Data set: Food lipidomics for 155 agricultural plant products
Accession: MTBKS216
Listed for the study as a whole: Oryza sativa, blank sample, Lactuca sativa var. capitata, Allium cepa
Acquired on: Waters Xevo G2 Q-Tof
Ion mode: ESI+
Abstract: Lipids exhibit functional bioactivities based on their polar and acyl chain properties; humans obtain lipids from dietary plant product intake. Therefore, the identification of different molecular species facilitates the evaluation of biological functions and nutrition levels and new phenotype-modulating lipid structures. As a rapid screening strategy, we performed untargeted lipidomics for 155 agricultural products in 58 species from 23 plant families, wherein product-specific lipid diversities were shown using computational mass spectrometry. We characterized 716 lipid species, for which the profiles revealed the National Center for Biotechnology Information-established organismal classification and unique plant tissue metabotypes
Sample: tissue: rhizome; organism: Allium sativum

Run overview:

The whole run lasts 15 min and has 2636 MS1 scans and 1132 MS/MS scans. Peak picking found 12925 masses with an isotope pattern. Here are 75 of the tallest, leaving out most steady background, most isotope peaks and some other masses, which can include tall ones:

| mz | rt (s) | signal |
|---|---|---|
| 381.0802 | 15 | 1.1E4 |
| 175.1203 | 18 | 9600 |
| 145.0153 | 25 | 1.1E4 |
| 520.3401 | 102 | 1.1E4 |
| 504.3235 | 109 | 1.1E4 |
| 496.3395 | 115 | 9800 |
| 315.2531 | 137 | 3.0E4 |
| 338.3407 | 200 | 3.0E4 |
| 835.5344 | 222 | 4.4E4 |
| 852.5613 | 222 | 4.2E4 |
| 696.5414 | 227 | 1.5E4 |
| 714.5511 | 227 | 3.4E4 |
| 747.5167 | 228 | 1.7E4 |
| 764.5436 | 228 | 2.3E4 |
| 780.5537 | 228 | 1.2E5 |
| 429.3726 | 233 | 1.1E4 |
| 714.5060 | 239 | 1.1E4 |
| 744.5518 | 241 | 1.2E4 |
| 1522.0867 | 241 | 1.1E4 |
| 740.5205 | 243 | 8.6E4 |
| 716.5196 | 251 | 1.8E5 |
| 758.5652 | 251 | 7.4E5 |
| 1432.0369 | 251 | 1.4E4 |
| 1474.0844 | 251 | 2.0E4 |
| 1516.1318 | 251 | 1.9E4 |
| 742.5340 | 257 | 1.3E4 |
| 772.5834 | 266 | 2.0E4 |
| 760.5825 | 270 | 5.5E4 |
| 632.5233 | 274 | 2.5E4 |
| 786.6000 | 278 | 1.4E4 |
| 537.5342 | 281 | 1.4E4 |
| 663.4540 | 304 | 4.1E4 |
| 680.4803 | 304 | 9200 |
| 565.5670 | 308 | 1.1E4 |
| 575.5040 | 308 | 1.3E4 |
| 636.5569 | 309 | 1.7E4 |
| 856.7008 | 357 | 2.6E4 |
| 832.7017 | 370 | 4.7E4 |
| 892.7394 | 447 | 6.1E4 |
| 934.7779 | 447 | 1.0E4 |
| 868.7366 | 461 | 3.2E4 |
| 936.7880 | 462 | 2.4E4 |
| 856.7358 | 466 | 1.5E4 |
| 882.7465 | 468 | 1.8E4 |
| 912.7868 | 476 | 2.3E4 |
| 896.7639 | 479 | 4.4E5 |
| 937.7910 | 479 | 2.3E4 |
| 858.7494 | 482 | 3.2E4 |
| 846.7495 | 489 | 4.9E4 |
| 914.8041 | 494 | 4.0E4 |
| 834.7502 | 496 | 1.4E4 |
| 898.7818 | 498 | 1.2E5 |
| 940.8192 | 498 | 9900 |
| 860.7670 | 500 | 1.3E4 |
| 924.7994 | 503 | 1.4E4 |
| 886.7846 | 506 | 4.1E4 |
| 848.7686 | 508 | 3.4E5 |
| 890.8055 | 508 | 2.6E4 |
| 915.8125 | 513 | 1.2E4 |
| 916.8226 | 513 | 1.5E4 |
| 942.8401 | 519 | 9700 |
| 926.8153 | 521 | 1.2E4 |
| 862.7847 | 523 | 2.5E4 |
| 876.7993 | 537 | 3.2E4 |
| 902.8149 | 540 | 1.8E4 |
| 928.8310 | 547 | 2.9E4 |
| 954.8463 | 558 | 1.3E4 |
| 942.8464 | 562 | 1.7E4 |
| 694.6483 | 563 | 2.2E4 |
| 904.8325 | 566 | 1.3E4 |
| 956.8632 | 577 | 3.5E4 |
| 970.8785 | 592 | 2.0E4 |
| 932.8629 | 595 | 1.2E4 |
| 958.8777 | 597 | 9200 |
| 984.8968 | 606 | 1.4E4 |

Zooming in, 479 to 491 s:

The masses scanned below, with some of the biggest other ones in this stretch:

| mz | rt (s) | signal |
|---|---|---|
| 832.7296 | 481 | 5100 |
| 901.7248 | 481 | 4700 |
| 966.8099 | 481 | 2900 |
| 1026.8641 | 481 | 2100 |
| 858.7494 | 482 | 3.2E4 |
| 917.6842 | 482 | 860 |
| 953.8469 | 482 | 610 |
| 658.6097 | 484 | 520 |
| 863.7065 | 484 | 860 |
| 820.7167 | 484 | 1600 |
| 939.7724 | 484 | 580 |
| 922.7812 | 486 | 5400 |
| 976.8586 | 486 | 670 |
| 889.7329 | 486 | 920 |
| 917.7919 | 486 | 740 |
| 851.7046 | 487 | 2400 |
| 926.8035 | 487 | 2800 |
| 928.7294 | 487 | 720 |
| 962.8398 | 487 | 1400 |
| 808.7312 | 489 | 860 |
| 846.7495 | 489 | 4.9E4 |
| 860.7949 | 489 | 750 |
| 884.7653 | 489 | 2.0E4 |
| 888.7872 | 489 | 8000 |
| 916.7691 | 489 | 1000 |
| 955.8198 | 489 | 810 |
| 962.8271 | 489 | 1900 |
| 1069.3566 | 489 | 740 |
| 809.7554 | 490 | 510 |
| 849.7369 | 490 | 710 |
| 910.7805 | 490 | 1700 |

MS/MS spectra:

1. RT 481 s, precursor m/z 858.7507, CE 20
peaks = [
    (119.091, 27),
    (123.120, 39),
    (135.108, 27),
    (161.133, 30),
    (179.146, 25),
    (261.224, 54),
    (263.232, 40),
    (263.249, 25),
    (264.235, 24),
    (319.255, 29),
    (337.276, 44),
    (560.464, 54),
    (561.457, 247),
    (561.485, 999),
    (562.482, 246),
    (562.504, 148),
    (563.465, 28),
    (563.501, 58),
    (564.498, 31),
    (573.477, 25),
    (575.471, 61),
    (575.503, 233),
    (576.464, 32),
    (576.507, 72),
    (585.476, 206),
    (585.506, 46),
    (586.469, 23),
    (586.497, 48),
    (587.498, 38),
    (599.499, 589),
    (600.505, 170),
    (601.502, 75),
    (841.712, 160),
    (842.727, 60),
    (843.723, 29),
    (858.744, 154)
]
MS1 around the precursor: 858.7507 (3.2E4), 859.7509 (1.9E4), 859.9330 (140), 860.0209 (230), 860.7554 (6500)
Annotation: The ion is C54H100NO6+. (p = 0.97).
Peak formulas, by exact mass:
- 560.464 C35H62NO4+
- 561.485 C36H65O4+
- 562.482 C35H64NO4+
- 562.504 C32H68NO6+
- 563.501 C36H67O4+
- 575.471 C36H63O5+
- 575.503 C37H67O4+
- 585.476 C37H63NO4+•
- 585.506 C35H69O6+
- 842.727 C53H96NO6+ (loss of CH4)

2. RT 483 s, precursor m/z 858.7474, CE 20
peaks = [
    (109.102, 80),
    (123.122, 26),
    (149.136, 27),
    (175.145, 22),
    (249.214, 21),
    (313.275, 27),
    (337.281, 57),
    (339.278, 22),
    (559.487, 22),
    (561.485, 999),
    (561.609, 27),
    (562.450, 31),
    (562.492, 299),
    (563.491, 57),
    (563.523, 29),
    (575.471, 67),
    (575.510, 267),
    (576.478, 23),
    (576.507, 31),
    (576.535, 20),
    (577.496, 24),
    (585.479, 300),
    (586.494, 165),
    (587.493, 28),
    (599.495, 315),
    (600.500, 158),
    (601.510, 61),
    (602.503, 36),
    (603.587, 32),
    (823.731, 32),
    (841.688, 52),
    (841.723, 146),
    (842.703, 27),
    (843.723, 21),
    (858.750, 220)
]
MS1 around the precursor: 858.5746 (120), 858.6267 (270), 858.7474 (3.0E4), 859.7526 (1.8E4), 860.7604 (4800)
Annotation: The ion is C54H100NO6+. (p = 0.99).
Peak formulas, by exact mass:
- 109.102 C8H13+
- 561.485 C36H65O4+
- 562.492 C36H66O4+•
- 575.471 C36H63O5+
- 585.479 C37H63NO4+•
- 586.494 C38H66O4+•
- 599.495 C38H65NO4+•
- 600.500 C38H66NO4+
- 841.723 C54H97O6+ (loss of NH3)
- 858.750 C54H100NO6+ precursor

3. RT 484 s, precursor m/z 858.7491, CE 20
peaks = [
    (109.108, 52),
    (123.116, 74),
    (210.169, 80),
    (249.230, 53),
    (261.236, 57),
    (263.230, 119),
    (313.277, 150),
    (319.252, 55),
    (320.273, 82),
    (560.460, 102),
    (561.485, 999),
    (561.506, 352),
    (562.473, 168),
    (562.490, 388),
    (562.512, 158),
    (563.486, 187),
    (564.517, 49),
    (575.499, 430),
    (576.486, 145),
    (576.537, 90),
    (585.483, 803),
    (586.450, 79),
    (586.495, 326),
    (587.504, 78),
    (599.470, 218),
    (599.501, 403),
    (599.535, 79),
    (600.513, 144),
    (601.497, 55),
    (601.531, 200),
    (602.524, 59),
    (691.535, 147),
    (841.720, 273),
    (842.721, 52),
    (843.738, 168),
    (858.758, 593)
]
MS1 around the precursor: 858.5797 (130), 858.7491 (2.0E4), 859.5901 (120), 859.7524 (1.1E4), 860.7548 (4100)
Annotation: The ion is C54H100NO6+. (p = 0.96). Likely class: Glycerolipids.
Peak formulas, by exact mass:
- 313.277 C22H35N+•
- 561.485 C36H65O4+
- 561.506 C33H69O6+
- 575.499 C37H67O4+
- 576.537 C37H70NO3+
- 586.495 C38H66O4+•
- 587.504 C38H67O4+
- 599.501 C39H67O4+
- 600.513 C39H68O4+•
- 858.758 C54H100NO6+ precursor

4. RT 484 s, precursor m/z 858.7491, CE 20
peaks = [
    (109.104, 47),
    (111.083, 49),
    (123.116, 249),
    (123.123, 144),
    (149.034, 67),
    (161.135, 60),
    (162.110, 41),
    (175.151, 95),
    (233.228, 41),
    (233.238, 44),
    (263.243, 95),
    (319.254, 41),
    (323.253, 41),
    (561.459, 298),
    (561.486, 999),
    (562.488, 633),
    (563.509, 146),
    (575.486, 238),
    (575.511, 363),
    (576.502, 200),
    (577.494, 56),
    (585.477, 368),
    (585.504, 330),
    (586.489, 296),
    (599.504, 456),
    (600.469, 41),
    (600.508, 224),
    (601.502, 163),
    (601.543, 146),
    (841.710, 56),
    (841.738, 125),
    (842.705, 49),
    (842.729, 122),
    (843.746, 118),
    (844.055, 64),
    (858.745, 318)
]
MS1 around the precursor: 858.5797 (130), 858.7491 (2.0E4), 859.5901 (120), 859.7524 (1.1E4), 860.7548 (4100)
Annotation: The ion is C54H100NO6+. (p = 0.97).
Peak formulas, by exact mass:
- 123.116 C9H15+
- 233.228 C17H29+
- 561.486 C36H65O4+
- 576.502 C36H66NO4+
- 585.477 C37H63NO4+•
- 599.504 C39H67O4+
- 601.502 C38H67NO4+•
- 601.543 C36H73O6+
- 842.729 C53H96NO6+ (loss of CH4)
- 858.745 C54H100NO6+ precursor

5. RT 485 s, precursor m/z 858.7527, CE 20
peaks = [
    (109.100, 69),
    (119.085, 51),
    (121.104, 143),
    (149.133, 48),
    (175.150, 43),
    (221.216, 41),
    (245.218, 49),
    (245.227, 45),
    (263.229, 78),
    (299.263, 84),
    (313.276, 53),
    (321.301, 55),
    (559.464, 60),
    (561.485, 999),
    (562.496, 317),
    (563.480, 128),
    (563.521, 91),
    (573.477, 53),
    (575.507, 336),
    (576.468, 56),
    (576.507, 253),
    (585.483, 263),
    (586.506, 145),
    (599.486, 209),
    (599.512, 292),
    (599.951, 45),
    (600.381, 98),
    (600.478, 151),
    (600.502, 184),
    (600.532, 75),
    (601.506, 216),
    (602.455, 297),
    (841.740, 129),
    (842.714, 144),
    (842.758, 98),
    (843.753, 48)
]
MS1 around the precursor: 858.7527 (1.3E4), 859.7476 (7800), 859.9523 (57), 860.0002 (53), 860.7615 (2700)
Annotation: The ion is C54H100NO6+. (p = 0.98). Likely class: Glycerolipids.
Peak formulas, by exact mass:
- 119.085 C9H11+
- 149.133 C11H17+
- 245.227 C18H29+
- 561.485 C36H65O4+
- 562.496 C36H66O4+•
- 575.507 C37H67O4+
- 586.506 C34H68NO6+
- 600.478 C38H64O5+•
- 600.502 C38H66NO4+
- 601.506 C38H67NO4+•
- 602.455 C37H62O6+•

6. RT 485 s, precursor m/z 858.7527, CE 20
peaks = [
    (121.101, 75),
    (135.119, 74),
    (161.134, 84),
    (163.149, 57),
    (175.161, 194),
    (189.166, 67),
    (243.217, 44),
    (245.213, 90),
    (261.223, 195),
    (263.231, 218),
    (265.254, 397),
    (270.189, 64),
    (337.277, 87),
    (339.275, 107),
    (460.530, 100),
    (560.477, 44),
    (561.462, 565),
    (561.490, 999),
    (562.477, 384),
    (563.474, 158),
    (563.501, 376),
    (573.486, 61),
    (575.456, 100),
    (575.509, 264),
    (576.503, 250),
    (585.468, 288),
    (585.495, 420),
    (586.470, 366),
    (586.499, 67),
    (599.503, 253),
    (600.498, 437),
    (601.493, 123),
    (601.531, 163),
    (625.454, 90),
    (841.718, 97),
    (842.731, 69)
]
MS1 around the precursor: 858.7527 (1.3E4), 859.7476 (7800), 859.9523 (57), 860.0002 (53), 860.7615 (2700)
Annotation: The ion is C54H100NO6+. (p = 0.98). Likely class: Glycerolipids.
Peak formulas, by exact mass:
- 121.101 C9H13+
- 161.134 C12H17+
- 163.149 C12H19+
- 261.223 C18H29O+
- 265.254 C18H33O+
- 561.490 C36H65O4+
- 563.501 C36H67O4+
- 573.486 C37H65O4+
- 575.456 C35H61NO5+•
- 576.503 C36H66NO4+
- 599.503 C39H67O4+
- 600.498 C38H66NO4+

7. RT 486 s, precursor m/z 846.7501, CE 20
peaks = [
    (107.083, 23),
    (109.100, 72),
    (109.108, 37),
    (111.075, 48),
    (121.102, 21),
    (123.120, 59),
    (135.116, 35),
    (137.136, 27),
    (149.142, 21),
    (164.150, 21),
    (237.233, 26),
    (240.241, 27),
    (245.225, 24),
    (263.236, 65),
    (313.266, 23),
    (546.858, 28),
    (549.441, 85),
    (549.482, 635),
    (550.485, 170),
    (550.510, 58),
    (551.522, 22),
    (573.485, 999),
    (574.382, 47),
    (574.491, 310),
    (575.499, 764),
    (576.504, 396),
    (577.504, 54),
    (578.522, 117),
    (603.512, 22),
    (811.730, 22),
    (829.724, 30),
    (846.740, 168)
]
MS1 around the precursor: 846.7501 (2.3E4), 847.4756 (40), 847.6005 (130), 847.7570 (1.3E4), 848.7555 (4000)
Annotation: Level 3: TG 50:3 | C53H96O6 | [M+NH4]+.
Peak formulas, by exact mass:
- 109.100 C8H13+
- 263.236 C18H31O+
- 573.485 C37H65O4+
- 575.499 C37H67O4+

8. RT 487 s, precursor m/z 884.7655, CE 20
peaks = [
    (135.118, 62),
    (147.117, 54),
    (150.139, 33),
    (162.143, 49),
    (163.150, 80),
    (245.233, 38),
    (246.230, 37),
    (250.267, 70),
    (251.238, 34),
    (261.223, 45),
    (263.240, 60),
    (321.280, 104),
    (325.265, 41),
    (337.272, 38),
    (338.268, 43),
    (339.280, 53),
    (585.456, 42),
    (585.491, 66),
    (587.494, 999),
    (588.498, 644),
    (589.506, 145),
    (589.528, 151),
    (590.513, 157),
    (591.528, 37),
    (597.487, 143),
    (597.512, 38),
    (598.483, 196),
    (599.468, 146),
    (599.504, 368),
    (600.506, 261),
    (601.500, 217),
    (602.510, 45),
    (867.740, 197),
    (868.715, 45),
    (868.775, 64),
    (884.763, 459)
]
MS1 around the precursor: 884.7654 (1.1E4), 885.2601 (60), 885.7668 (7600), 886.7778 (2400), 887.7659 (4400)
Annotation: The ion is C56H102NO6+. (p = 0.94).
Peak formulas, by exact mass:
- 135.118 C10H15+
- 147.117 C11H15+
- 261.223 C18H29O+
- 321.280 C21H37O2+
- 338.268 C20H36NO3+
- 585.491 C38H65O4+
- 587.494 C37H65NO4+•
- 588.498 C37H66NO4+
- 589.506 C37H67NO4+•
- 590.513 C37H68NO4+
- 597.487 C39H65O4+
- 598.483 C38H64NO4+
- 599.468 C38H63O5+
- 599.504 C39H67O4+
- 867.740 C56H99O6+ (loss of NH3)
- 884.763 C56H102NO6+ precursor

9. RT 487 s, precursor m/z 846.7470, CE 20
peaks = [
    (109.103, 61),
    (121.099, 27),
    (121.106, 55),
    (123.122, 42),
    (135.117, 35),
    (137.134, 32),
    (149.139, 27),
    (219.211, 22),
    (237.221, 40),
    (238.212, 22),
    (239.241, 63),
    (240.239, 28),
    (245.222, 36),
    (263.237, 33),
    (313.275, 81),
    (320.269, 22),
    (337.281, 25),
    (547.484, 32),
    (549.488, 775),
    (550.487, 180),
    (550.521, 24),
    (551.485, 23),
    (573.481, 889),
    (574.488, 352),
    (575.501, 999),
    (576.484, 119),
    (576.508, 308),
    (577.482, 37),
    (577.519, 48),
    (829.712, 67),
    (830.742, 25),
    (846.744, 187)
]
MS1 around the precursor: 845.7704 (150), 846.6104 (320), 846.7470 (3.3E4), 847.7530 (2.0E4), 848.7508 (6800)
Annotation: Ion C53H100NO6+, likely [M+NH4]+ of C53H96O6; structure open. (p = 0.97). Likely class: Glycerolipids.
Peak formulas, by exact mass:
- 237.221 C16H29O+
- 313.275 C19H37O3+
- 549.488 C35H65O4+
- 550.487 C34H64NO4+
- 575.501 C37H67O4+
- 576.508 C37H68O4+•
- 577.519 C37H69O4+

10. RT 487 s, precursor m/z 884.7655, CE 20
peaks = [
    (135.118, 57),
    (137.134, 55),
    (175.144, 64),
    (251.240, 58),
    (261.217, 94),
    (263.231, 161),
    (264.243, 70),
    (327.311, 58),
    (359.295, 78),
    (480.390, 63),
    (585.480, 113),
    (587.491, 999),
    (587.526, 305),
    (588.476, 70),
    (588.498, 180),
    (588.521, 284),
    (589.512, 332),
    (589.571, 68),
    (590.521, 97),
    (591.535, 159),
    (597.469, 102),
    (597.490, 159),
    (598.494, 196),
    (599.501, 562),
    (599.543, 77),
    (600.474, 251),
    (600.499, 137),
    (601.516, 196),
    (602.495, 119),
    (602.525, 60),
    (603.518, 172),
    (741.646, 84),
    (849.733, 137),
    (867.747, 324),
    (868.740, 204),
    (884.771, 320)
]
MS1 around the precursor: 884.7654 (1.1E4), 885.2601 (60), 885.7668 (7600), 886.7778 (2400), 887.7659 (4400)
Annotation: The ion is C56H102NO6+. (p = 0.96). Likely class: Glycerolipids.
Peak formulas, by exact mass:
- 135.118 C10H15+
- 359.295 C24H39O2+
- 587.491 C37H65NO4+•
- 587.526 C35H71O6+
- 588.498 C37H66NO4+
- 588.521 C34H70NO6+
- 589.571 C43H73+
- 591.535 C38H71O4+
- 597.490 C39H65O4+
- 598.494 C39H66O4+•
- 599.501 C39H67O4+
- 599.543 C40H71O3+
- 600.474 C38H64O5+•
- 600.499 C38H66NO4+
- 601.516 C39H69O4+
- 603.518 C38H69NO4+•
- 849.733 C56H97O5+ (loss of H2O + NH3)
- 867.747 C56H99O6+ (loss of NH3)
- 868.740 C55H98NO6+ (loss of CH4)
- 884.771 C56H102NO6+ precursor

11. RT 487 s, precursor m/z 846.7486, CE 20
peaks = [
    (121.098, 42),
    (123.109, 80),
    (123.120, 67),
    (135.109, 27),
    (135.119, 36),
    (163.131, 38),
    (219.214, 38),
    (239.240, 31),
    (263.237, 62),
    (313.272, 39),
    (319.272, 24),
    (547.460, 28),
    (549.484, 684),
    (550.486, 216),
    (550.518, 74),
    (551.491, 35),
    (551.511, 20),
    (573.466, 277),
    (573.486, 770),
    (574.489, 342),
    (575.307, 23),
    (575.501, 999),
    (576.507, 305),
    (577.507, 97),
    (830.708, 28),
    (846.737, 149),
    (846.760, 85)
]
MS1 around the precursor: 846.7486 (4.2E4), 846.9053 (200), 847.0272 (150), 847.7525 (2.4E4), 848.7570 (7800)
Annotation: The ion is C53H100NO6+. (p = 0.99). Likely class: Glycerolipids.
Peak formulas, by exact mass:
- 263.237 C18H31O+
- 549.484 C35H65O4+
- 550.518 C35H68NO3+
- 573.486 C37H65O4+
- 575.501 C37H67O4+
- 576.507 C37H68O4+•
- 846.760 C53H100NO6+ precursor

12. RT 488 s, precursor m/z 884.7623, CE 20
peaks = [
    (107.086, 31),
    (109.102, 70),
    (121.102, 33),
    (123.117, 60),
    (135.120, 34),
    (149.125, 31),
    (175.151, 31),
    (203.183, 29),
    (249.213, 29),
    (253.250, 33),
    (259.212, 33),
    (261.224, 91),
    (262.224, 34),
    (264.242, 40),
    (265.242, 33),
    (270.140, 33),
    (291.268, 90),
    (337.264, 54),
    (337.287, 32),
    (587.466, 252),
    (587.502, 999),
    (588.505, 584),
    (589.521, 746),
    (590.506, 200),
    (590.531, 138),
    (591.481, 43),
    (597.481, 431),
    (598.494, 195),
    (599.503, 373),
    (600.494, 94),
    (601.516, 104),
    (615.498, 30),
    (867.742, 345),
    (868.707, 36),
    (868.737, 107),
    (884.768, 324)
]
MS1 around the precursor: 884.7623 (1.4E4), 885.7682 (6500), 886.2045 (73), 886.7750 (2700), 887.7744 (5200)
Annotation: Ion formula probably C56H102NO6+.
Peak formulas, by exact mass:
- 109.102 C8H13+
- 123.117 C9H15+
- 291.268 C20H35O+
- 587.466 C37H63O5+
- 587.502 C38H67O4+
- 589.521 C38H69O4+
- 590.531 C34H72NO6+
- 598.494 C39H66O4+•
- 599.503 C39H67O4+
- 601.516 C39H69O4+
- 867.742 C56H99O6+ (loss of NH3)
- 868.737 C55H98NO6+ (loss of CH4)
- 884.768 C56H102NO6+ precursor

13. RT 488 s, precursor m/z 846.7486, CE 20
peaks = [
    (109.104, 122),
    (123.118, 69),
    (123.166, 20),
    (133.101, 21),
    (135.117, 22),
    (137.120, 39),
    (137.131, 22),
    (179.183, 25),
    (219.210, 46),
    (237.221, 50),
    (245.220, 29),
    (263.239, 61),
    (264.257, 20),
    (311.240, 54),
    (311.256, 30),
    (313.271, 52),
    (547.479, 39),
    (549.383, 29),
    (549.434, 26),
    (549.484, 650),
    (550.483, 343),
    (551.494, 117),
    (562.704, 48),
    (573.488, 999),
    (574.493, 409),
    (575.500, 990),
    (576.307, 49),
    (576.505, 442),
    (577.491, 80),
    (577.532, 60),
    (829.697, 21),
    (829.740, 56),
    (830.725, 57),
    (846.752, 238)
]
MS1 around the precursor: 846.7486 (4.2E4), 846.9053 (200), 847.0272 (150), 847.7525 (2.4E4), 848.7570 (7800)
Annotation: The ion is C53H100NO6+. (p = 0.99).
Peak formulas, by exact mass:
- 219.210 C16H27+
- 237.221 C16H29O+
- 549.484 C35H65O4+
- 550.483 C34H64NO4+
- 573.488 C37H65O4+
- 575.500 C37H67O4+
- 830.725 C52H96NO6+ (loss of CH4)
- 846.752 C53H100NO6+ precursor

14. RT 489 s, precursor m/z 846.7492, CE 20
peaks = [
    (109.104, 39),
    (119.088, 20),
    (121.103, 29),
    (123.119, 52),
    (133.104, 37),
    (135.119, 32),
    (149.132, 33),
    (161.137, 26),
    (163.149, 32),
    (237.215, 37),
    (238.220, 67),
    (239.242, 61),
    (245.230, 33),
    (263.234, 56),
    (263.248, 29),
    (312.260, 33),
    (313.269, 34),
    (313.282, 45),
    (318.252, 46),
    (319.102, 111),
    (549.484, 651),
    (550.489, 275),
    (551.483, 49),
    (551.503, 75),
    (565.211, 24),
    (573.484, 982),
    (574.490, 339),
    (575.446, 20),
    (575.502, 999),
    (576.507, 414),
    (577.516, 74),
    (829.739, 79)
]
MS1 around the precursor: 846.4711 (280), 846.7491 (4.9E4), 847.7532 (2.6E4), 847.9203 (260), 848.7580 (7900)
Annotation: Lipid: TG 50:3 (C53H96O6, [M+NH4]+). Sum composition; the individual chains are not resolved.
Peak formulas, by exact mass:
- 549.484 C35H65O4+
- 551.503 C35H67O4+
- 573.484 C37H65O4+
- 575.502 C37H67O4+
- 577.516 C37H69O4+

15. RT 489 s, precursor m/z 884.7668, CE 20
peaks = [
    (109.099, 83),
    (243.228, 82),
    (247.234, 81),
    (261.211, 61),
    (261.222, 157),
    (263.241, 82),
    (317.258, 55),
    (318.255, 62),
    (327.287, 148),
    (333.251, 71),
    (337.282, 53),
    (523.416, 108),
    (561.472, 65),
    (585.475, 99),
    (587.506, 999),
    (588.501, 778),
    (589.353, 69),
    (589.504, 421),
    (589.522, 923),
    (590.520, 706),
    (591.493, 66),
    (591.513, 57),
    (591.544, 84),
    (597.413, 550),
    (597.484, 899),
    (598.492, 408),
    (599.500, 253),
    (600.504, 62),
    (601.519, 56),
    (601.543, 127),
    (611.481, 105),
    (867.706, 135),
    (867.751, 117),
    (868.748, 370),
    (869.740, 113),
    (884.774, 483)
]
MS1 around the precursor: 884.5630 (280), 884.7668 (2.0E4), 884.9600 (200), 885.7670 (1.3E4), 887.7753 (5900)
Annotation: The ion is C56H102NO6+. (p = 0.99). Likely class: Glycerolipids.
Peak formulas, by exact mass:
- 261.222 C18H29O+
- 587.506 C38H67O4+
- 588.501 C37H66NO4+
- 589.504 C37H67NO4+•
- 589.522 C38H69O4+
- 597.484 C39H65O4+
- 598.492 C39H66O4+•
- 599.500 C39H67O4+
- 601.519 C39H69O4+
- 601.543 C36H73O6+
- 868.748 C56H100O6+•
- 869.740 C55H99NO6+•
- 884.774 C56H102NO6+ precursor

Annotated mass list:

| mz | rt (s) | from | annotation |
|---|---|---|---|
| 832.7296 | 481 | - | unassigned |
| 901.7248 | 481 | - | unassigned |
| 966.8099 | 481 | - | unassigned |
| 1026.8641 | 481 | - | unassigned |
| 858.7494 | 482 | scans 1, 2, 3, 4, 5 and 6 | C54H100NO6+ |
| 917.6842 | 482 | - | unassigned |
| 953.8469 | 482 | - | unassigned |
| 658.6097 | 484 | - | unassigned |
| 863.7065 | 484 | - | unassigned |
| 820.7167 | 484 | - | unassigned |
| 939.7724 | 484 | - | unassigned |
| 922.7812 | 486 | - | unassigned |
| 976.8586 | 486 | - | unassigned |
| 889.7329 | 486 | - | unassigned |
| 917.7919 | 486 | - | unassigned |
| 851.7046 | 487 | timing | probably [M+Na]+ of the molecule that gives 846.7495 (TG 50:3) |
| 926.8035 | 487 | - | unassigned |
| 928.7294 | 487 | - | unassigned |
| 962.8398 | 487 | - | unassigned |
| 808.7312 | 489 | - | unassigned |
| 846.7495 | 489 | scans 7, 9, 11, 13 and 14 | TG 50:3, C53H96O6 [M+NH4]+ |
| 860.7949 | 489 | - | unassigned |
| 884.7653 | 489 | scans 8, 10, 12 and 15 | C56H102NO6+ |
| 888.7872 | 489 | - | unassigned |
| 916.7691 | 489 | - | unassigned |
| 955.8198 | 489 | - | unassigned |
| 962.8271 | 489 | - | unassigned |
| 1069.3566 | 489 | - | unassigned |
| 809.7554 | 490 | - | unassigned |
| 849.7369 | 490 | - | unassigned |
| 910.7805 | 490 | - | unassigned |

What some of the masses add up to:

- At 489 s, 2 masses probably come from one molecule, TG 50:3 (C53H96O6): 846.7495 [M+NH4]+ and 851.7046 [M+Na]+.